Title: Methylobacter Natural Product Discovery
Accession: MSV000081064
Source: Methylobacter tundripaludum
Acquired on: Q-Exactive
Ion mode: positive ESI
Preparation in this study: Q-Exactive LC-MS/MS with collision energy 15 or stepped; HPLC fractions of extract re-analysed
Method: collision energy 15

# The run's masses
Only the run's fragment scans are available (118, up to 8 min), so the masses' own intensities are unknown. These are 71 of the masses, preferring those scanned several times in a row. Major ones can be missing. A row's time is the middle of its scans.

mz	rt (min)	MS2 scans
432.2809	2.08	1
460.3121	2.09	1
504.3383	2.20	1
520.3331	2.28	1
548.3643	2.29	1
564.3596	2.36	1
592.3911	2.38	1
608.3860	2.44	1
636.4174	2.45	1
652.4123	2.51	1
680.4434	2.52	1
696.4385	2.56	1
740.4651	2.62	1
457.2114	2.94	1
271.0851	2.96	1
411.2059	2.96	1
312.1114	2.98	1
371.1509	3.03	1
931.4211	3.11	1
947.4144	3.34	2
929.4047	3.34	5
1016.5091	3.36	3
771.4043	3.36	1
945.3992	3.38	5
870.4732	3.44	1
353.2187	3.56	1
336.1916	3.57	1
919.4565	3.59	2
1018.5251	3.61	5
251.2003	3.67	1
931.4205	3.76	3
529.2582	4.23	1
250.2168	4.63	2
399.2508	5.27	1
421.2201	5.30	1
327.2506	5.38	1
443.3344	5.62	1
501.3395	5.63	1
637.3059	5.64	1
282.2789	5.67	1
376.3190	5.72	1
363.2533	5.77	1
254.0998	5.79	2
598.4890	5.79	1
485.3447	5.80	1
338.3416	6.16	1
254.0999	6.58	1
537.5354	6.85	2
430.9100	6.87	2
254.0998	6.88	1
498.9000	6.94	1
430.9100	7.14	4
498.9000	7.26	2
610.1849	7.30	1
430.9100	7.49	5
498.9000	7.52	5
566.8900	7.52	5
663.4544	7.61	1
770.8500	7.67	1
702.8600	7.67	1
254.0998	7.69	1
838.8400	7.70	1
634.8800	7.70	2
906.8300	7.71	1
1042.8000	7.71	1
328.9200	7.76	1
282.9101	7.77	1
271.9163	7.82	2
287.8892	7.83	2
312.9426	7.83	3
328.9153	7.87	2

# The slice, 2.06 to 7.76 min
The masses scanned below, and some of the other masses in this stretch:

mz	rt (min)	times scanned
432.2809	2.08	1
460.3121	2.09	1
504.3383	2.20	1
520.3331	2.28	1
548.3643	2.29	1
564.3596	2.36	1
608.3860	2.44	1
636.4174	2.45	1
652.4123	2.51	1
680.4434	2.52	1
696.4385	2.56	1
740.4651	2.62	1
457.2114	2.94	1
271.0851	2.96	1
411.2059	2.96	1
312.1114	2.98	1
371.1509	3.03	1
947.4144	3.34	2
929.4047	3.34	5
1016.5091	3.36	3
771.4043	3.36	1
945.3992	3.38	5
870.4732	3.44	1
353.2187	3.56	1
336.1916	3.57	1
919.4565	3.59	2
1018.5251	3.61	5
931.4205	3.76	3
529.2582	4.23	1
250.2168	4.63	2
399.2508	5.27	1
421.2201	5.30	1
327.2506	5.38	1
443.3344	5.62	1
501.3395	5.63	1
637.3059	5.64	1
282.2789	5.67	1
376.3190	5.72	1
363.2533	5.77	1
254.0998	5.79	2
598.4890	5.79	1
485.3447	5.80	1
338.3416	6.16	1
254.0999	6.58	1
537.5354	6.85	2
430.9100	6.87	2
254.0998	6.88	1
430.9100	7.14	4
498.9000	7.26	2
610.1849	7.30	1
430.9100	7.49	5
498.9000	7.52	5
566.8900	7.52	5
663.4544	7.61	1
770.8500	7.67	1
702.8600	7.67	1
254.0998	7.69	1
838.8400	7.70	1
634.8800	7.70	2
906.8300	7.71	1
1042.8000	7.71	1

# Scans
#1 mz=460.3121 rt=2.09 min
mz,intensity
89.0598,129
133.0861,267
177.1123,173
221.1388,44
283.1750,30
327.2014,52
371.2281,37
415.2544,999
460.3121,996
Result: Mass differences fit C2H7N to 415.2544. Small ions: 133.0861 C6H13O3+, 89.0598 C4H9O2+. No formula scored well. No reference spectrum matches.

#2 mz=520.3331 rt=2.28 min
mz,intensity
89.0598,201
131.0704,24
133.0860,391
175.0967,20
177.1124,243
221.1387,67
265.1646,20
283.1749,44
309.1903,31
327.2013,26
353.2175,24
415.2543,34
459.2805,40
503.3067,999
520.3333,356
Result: [M+NH4]+ of C22H46O12, probably undecaethylene glycol, OCCOCCOCCOCCOCCOCCOCCOCCOCCOCCOCCO.
Ranked candidates for C22H46O12 [M+NH4]+: undecaethylene glycol, OCCOCCOCCOCCOCCOCCOCCOCCOCCOCCOCCO: 0.85 | other: 0.15
Peak assignments: 89.0598 C4H9O2+ (piece *CCOCCO) | 133.0860 C6H13O3+ (piece *CCOCCOCCO) | 177.1124 C8H17O4+ (piece *CCOCCOCCOCCO) | 221.1387 C10H21O5+ (piece *CCOCCOCCOCCOCCO) | 283.1749 C12H27O7+ (piece *OCCOCCOCCOCCOCCOCCO) | 459.2805 C20H43O11+ (piece *OCCOCCOCCOCCOCCOCCOCCOCCOCCOCCO) | 503.3067 C22H47O12+ (loss of NH3) | 520.3333 C22H50NO12+ precursor

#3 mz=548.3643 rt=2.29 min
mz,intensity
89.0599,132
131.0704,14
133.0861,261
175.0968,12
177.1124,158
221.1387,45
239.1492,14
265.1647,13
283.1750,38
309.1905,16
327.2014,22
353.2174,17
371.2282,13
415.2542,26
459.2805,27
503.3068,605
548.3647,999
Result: C24H54NO12+; most likely C24H50O12 as [M+NH4]+. No structure assigned. Class: Organooxygen compounds.
Ranked candidates for C24H50O12 [M+NH4]+: CCOCCOCCOCCOCCOCCOCCOCCOCCOCCOCCOCCO (in silico): 0.17 | other: 0.83
Peak assignments: 89.0599 C4H9O2+ | 133.0861 C6H13O3+ | 177.1124 C8H17O4+ | 221.1387 C10H21O5+ | 283.1750 C12H27O7+ | 415.2542 C18H39O10+ | 459.2805 C20H43O11+ (loss of C4H11NO) | 503.3068 C22H47O12+ (loss of C2H7N) | 548.3647 C24H54NO12+ precursor

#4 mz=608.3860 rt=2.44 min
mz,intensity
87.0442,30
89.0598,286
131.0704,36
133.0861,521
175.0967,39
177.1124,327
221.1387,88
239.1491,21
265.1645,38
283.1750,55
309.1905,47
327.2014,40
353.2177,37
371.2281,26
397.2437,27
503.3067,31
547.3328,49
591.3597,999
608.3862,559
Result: [M+NH4]+ of C26H54O14, probably HO-PEG13-OH, OCCOCCOCCOCCOCCOCCOCCOCCOCCOCCOCCOCCOCCO.
Ranked candidates for C26H54O14 [M+NH4]+: HO-PEG13-OH, OCCOCCOCCOCCOCCOCCOCCOCCOCCOCCOCCOCCOCCO: 0.86 | other: 0.14
Peak assignments: 89.0598 C4H9O2+ (piece *CCOCCO) | 133.0861 C6H13O3+ (piece *CCOCCOCCO) | 177.1124 C8H17O4+ (piece *CCOCCOCCOCCO) | 221.1387 C10H21O5+ (piece *CCOCCOCCOCCOCCO) | 283.1750 C12H27O7+ (piece *OCCOCCOCCOCCOCCOCCO) | 309.1905 C14H29O7+ (piece *CCOCCOCCOCCOCCOCCOCCO) | 327.2014 C14H31O8+ (piece *OCCOCCOCCOCCOCCOCCOCCO) | 547.3328 C24H51O13+ (piece *OCCOCCOCCOCCOCCOCCOCCOCCOCCOCCOCCOCCO) | 591.3597 C26H55O14+ (loss of NH3) | 608.3862 C26H58NO14+ precursor

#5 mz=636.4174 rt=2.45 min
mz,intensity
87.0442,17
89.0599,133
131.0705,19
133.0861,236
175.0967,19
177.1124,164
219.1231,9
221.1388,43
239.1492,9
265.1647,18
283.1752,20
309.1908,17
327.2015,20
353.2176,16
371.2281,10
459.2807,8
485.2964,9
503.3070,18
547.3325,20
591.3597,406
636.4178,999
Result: C28H62NO14+; most likely C28H58O14 as [M+NH4]+. No structure assigned.
Ranked candidates for C28H58O14 [M+NH4]+: CCOCCOCCOCCOCCOCCOCCOCCOCCOCCOCCOCCOCCOCCO: 0.44 | other: 0.56
Peak assignments: 87.0442 C4H7O2+ | 89.0599 C4H9O2+ | 131.0705 C6H11O3+ | 133.0861 C6H13O3+ | 175.0967 C8H15O4+ | 177.1124 C8H17O4+ | 221.1388 C10H21O5+ | 265.1647 C12H25O6+ | 283.1752 C12H27O7+ | 309.1908 C14H29O7+ | 327.2015 C14H31O8+ | 503.3070 C22H47O12+ | 547.3325 C24H51O13+ (loss of C4H11NO) | 591.3597 C26H55O14+ (loss of C2H7N) | 636.4178 C28H62NO14+ precursor

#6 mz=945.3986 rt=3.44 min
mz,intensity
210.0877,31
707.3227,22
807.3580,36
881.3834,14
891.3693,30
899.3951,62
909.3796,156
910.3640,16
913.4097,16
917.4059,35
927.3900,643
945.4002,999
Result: Mass differences fit H2O to 927.3900, 2 H2O to 909.3796. No formula scored well. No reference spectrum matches.

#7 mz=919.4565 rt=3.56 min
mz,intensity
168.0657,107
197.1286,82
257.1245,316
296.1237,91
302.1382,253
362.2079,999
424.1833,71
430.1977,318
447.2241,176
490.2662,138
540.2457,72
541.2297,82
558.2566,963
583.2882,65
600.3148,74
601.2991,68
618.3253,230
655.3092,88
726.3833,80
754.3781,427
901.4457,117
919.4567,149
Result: Mass differences fit H2O to 901.4457. Small ions: 168.0657 C8H10NO3+. No formula scored well. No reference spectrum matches.

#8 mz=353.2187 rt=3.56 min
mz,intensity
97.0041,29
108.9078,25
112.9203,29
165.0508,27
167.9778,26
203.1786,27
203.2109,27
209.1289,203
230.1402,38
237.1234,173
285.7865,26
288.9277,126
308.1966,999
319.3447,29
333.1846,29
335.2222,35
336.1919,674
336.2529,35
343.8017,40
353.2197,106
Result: Ion formula probably C17H29N4O4+.
Peak assignments: 209.1289 C11H17N2O2+ | 237.1234 C12H17N2O3+ | 308.1966 C16H26N3O3+ (loss of CH3NO) | 336.1919 C17H26N3O4+ (loss of NH3) | 353.2197 C17H29N4O4+ precursor

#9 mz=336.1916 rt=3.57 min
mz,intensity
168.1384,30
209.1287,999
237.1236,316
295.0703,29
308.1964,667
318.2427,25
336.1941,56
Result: Ion formula probably C17H26N3O4+.
Peak assignments: 209.1287 C11H17N2O2+ | 237.1236 C12H17N2O3+ (loss of C5H9NO) | 308.1964 C16H26N3O3+ (loss of CO) | 336.1941 C17H26N3O4+ precursor

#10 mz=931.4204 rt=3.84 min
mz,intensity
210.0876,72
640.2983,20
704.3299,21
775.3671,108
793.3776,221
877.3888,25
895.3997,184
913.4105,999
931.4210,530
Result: Mass differences fit H2O to 913.4105, 2 H2O to 895.3997. No formula scored well. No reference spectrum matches.

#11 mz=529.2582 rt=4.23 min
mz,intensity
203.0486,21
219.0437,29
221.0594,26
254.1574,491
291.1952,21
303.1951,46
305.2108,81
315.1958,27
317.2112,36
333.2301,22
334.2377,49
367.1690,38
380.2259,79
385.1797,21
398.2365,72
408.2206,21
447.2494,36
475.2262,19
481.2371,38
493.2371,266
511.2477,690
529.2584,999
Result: Mass differences fit H2O to 511.2477, 2 H2O to 493.2371. Tentative formulas, best first: C25H41N2O8S+, score 0.44. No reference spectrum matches.

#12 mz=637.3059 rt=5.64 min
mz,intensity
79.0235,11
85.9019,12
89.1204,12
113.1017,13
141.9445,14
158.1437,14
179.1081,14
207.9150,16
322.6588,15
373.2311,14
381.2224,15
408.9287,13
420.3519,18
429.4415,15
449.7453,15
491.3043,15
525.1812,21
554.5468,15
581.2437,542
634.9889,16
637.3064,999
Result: Tentatively CC(C)(C)c1ccc(OP2(=O)OCC3(CO2)COP(=O)(Oc2ccc(C(C)(C)C)cc2C(C)(C)C)OC3)c(C(C)(C)C)c1 (C33H50O8P2, [M+H]+). A better scan would help confirm this.
Ranked candidates for C33H50O8P2 [M+H]+: CC(C)(C)c1ccc(OP2(=O)OCC3(CO2)COP(=O)(Oc2ccc(C(C)(C)C)cc2C(C)(C)C)OC3)c(C(C)(C)C)c1: 0.60 | other: 0.40
Peak assignments: 581.2437 C29H43O8P2+ (loss of C4H8) | 637.3064 C33H51O8P2+ precursor

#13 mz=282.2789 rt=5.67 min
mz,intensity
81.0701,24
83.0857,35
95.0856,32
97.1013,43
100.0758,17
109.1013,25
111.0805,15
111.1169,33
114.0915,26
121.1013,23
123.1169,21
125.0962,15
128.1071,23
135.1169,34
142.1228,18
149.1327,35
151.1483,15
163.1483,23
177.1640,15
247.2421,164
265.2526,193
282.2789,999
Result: Tentatively the lipid FA 18:1 amide (C18H35NO, [M+H]+).
Peak assignments: 81.0701 C6H9+ | 83.0857 C6H11+ | 95.0856 C7H11+ | 97.1013 C7H13+ | 100.0758 C5H10NO+ | 109.1013 C8H13+ | 111.0805 C7H11O+ | 111.1169 C8H15+ | 114.0915 C6H12NO+ | 121.1013 C9H13+ | 123.1169 C9H15+ | 125.0962 C8H13O+ | 128.1071 C7H14NO+ | 135.1169 C10H15+ | 142.1228 C8H16NO+ | 149.1327 C11H17+ | 151.1483 C11H19+ | 247.2421 C18H31+ (loss of H2O + NH3) | 265.2526 C18H33O+ (loss of NH3) | 282.2789 C18H36NO+ precursor

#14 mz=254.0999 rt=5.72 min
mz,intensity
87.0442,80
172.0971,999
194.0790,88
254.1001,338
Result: Tentatively 2-[acetyl(2-acetyloxyethyl)amino]ethyl acetate, CC(=O)OCCN(CCOC(C)=O)C(C)=O (C10H17NO5, [M+Na]+).
Ranked candidates for C10H17NO5 [M+Na]+: 2-[acetyl(2-acetyloxyethyl)amino]ethyl acetate, CC(=O)OCCN(CCOC(C)=O)C(C)=O: 0.64 | other: 0.36
Peak assignments: 87.0442 C4H7O2+ | 172.0971 C8H14NO3+ (loss of C2H3NaO2) | 194.0790 C8H13NNaO3+ (loss of C2H4O2) | 254.1001 C10H17NNaO5+ precursor

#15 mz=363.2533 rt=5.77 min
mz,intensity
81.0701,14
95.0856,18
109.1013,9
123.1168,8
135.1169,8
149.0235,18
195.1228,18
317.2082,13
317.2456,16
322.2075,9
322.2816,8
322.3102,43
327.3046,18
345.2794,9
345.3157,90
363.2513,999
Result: Ion formula probably C22H35O4+. This spectrum alone may not be enough to confirm it.

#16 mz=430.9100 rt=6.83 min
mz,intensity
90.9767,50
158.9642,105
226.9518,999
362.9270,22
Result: Likely salt cluster ion.

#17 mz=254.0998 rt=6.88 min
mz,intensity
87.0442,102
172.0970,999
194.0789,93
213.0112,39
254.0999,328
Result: Tentatively 2-[acetyl(2-acetyloxyethyl)amino]ethyl acetate, CC(=O)OCCN(CCOC(C)=O)C(C)=O (C10H17NO5, [M+Na]+).
Ranked candidates for C10H17NO5 [M+Na]+: 2-[acetyl(2-acetyloxyethyl)amino]ethyl acetate, CC(=O)OCCN(CCOC(C)=O)C(C)=O: 0.63 | other: 0.37
Peak assignments: 87.0442 C4H7O2+ | 172.0970 C8H14NO3+ (loss of C2H3NaO2) | 194.0789 C8H13NNaO3+ (loss of C2H4O2) | 254.0999 C10H17NNaO5+ precursor

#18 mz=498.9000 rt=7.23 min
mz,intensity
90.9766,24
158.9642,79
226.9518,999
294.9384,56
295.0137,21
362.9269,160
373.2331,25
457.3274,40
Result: Likely salt cluster ion.

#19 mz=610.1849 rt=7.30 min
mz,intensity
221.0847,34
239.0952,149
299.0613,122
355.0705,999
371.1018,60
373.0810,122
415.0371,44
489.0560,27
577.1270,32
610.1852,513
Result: Likely siloxane background ion.

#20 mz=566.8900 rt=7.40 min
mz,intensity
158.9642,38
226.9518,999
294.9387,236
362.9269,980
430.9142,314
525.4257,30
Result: Likely salt cluster ion.

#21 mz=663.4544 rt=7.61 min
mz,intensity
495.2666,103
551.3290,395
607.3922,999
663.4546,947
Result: [M+H]+ of C42H63O4P; probably Tris(2,4-di-tert-butylphenyl)phosphate, CC(C)(C)c1ccc(OP(=O)(Oc2ccc(C(C)(C)C)cc2C(C)(C)C)Oc2ccc(C(C)(C)C)cc2C(C)(C)C)c(C(C)(C)C)c1 or a near isomer. Class: Organic phosphoric acids and derivatives.
Ranked candidates for C42H63O4P [M+H]+: Tris(2,4-di-tert-butylphenyl)phosphate, CC(C)(C)c1ccc(OP(=O)(Oc2ccc(C(C)(C)C)cc2C(C)(C)C)Oc2ccc(C(C)(C)C)cc2C(C)(C)C)c(C(C)(C)C)c1: 0.39 | other: 0.61
Peak assignments: 495.2666 C30H40O4P+ | 551.3290 C34H48O4P+ | 607.3922 C38H56O4P+ (loss of C4H8) | 663.4546 C42H64O4P+ precursor

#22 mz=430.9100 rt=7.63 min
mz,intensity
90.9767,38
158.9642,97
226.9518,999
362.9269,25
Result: Likely salt cluster ion.

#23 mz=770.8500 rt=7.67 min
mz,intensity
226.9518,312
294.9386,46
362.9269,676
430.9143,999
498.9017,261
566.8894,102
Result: Likely salt cluster ion.

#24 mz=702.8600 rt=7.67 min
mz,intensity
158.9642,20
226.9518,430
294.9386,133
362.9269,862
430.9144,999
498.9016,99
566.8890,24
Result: Likely salt cluster ion.

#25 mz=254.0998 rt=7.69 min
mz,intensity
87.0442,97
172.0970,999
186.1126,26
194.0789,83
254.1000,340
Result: Tentatively 2-[acetyl(2-acetyloxyethyl)amino]ethyl acetate, CC(=O)OCCN(CCOC(C)=O)C(C)=O (C10H17NO5, [M+Na]+). Class: Carboxylic acids and derivatives.
Ranked candidates for C10H17NO5 [M+Na]+: 2-[acetyl(2-acetyloxyethyl)amino]ethyl acetate, CC(=O)OCCN(CCOC(C)=O)C(C)=O: 0.63 | other: 0.37
Peak assignments: 87.0442 C4H7O2+ | 172.0970 C8H14NO3+ (loss of C2H3NaO2) | 194.0789 C8H13NNaO3+ (loss of C2H4O2) | 254.1000 C10H17NNaO5+ precursor

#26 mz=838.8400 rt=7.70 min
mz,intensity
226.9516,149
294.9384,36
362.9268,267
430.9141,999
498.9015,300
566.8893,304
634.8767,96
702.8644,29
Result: Likely salt cluster ion.

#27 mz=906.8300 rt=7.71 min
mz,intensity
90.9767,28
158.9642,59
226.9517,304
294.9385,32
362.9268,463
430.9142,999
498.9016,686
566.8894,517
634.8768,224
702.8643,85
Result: Likely salt cluster ion.

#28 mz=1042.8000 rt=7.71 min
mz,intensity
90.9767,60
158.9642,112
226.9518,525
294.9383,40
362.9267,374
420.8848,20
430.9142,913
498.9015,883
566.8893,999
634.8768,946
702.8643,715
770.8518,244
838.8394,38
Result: Likely salt cluster ion.

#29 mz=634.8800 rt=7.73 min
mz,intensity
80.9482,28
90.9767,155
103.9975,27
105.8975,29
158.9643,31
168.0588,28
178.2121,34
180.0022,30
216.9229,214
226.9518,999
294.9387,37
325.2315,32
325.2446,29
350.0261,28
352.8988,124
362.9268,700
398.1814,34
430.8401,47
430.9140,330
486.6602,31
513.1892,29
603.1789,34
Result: Likely salt cluster ion.

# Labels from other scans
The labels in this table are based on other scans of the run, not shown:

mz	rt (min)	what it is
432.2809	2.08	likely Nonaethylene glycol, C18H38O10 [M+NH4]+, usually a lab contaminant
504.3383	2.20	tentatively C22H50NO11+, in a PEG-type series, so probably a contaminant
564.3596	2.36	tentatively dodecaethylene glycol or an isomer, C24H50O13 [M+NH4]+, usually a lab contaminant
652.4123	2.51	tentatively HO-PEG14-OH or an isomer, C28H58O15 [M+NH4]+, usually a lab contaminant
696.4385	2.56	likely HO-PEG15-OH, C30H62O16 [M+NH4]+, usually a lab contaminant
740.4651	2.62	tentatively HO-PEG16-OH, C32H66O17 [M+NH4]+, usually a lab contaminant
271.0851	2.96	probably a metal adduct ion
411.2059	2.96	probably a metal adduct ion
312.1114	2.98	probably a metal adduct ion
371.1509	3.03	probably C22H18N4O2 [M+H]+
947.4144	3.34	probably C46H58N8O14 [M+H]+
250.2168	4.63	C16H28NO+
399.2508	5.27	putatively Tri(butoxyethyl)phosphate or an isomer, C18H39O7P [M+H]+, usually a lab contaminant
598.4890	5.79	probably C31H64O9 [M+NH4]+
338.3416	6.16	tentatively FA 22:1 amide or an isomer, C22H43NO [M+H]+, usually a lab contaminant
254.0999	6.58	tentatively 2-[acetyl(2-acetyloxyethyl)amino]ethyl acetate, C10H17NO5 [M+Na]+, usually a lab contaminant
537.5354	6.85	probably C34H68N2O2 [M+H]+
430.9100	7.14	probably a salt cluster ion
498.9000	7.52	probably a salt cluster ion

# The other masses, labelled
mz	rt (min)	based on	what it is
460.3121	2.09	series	likely a PEG-type polymer or detergent, in a series with steps of C2H4O
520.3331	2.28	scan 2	likely undecaethylene glycol, C22H46O12 [M+NH4]+, usually a lab contaminant
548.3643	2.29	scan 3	probably C24H50O12 [M+NH4]+, in a PEG-type series, so probably a contaminant
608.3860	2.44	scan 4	likely HO-PEG13-OH, C26H54O14 [M+NH4]+, usually a lab contaminant
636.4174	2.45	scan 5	probably C28H58O14 [M+NH4]+, in a PEG-type series, so probably a contaminant
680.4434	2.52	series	likely a PEG-type polymer or detergent, in a series with steps of C2H4O
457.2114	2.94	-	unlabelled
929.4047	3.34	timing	probably [M+H-H2O]+ of the molecule that gives 947.4144 (C46H58N8O14)
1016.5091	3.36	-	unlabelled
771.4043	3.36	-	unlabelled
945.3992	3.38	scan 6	unlabelled
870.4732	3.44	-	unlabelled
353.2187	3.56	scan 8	tentatively C17H29N4O4+
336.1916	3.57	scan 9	tentatively C17H26N3O4+
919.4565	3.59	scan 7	unlabelled
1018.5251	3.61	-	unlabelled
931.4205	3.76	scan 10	unlabelled
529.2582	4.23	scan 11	unlabelled
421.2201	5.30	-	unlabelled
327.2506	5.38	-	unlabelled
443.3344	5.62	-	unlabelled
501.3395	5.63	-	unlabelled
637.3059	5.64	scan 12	tentatively CC(C)(C)c1ccc(OP2(=O)OCC3(CO2)COP(=O)(Oc2ccc(C(C)(C)C)cc2C(C)(C)C)OC3)c(C(C)(C)C)c1, C33H50O8P2 [M+H]+, usually a lab contaminant
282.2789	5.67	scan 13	tentatively FA 18:1 amide, C18H35NO [M+H]+, usually a lab contaminant
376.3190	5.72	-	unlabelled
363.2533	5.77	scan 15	tentatively C22H35O4+
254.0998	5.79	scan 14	tentatively 2-[acetyl(2-acetyloxyethyl)amino]ethyl acetate, C10H17NO5 [M+Na]+, usually a lab contaminant
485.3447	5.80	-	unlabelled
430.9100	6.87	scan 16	probably a salt cluster ion
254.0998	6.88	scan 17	tentatively 2-[acetyl(2-acetyloxyethyl)amino]ethyl acetate, C10H17NO5 [M+Na]+, usually a lab contaminant
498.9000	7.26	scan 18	probably a salt cluster ion
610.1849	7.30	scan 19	probably a siloxane background ion
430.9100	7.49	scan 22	probably a salt cluster ion
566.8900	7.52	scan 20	probably a salt cluster ion
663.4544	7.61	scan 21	likely Tris(2,4-di-tert-butylphenyl)phosphate or an isomer, C42H63O4P [M+H]+, usually a lab contaminant
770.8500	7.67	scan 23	probably a salt cluster ion
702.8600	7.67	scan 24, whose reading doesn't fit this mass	unlabelled
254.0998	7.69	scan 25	tentatively 2-[acetyl(2-acetyloxyethyl)amino]ethyl acetate, C10H17NO5 [M+Na]+, usually a lab contaminant
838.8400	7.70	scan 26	probably a salt cluster ion
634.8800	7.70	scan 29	probably a salt cluster ion
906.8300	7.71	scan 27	probably a salt cluster ion
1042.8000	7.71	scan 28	probably a salt cluster ion

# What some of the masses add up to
- At 3.34 min, 2 masses probably come from one molecule, C46H58N8O14: 947.4144 [M+H]+ and 929.4047 [M+H-H2O]+.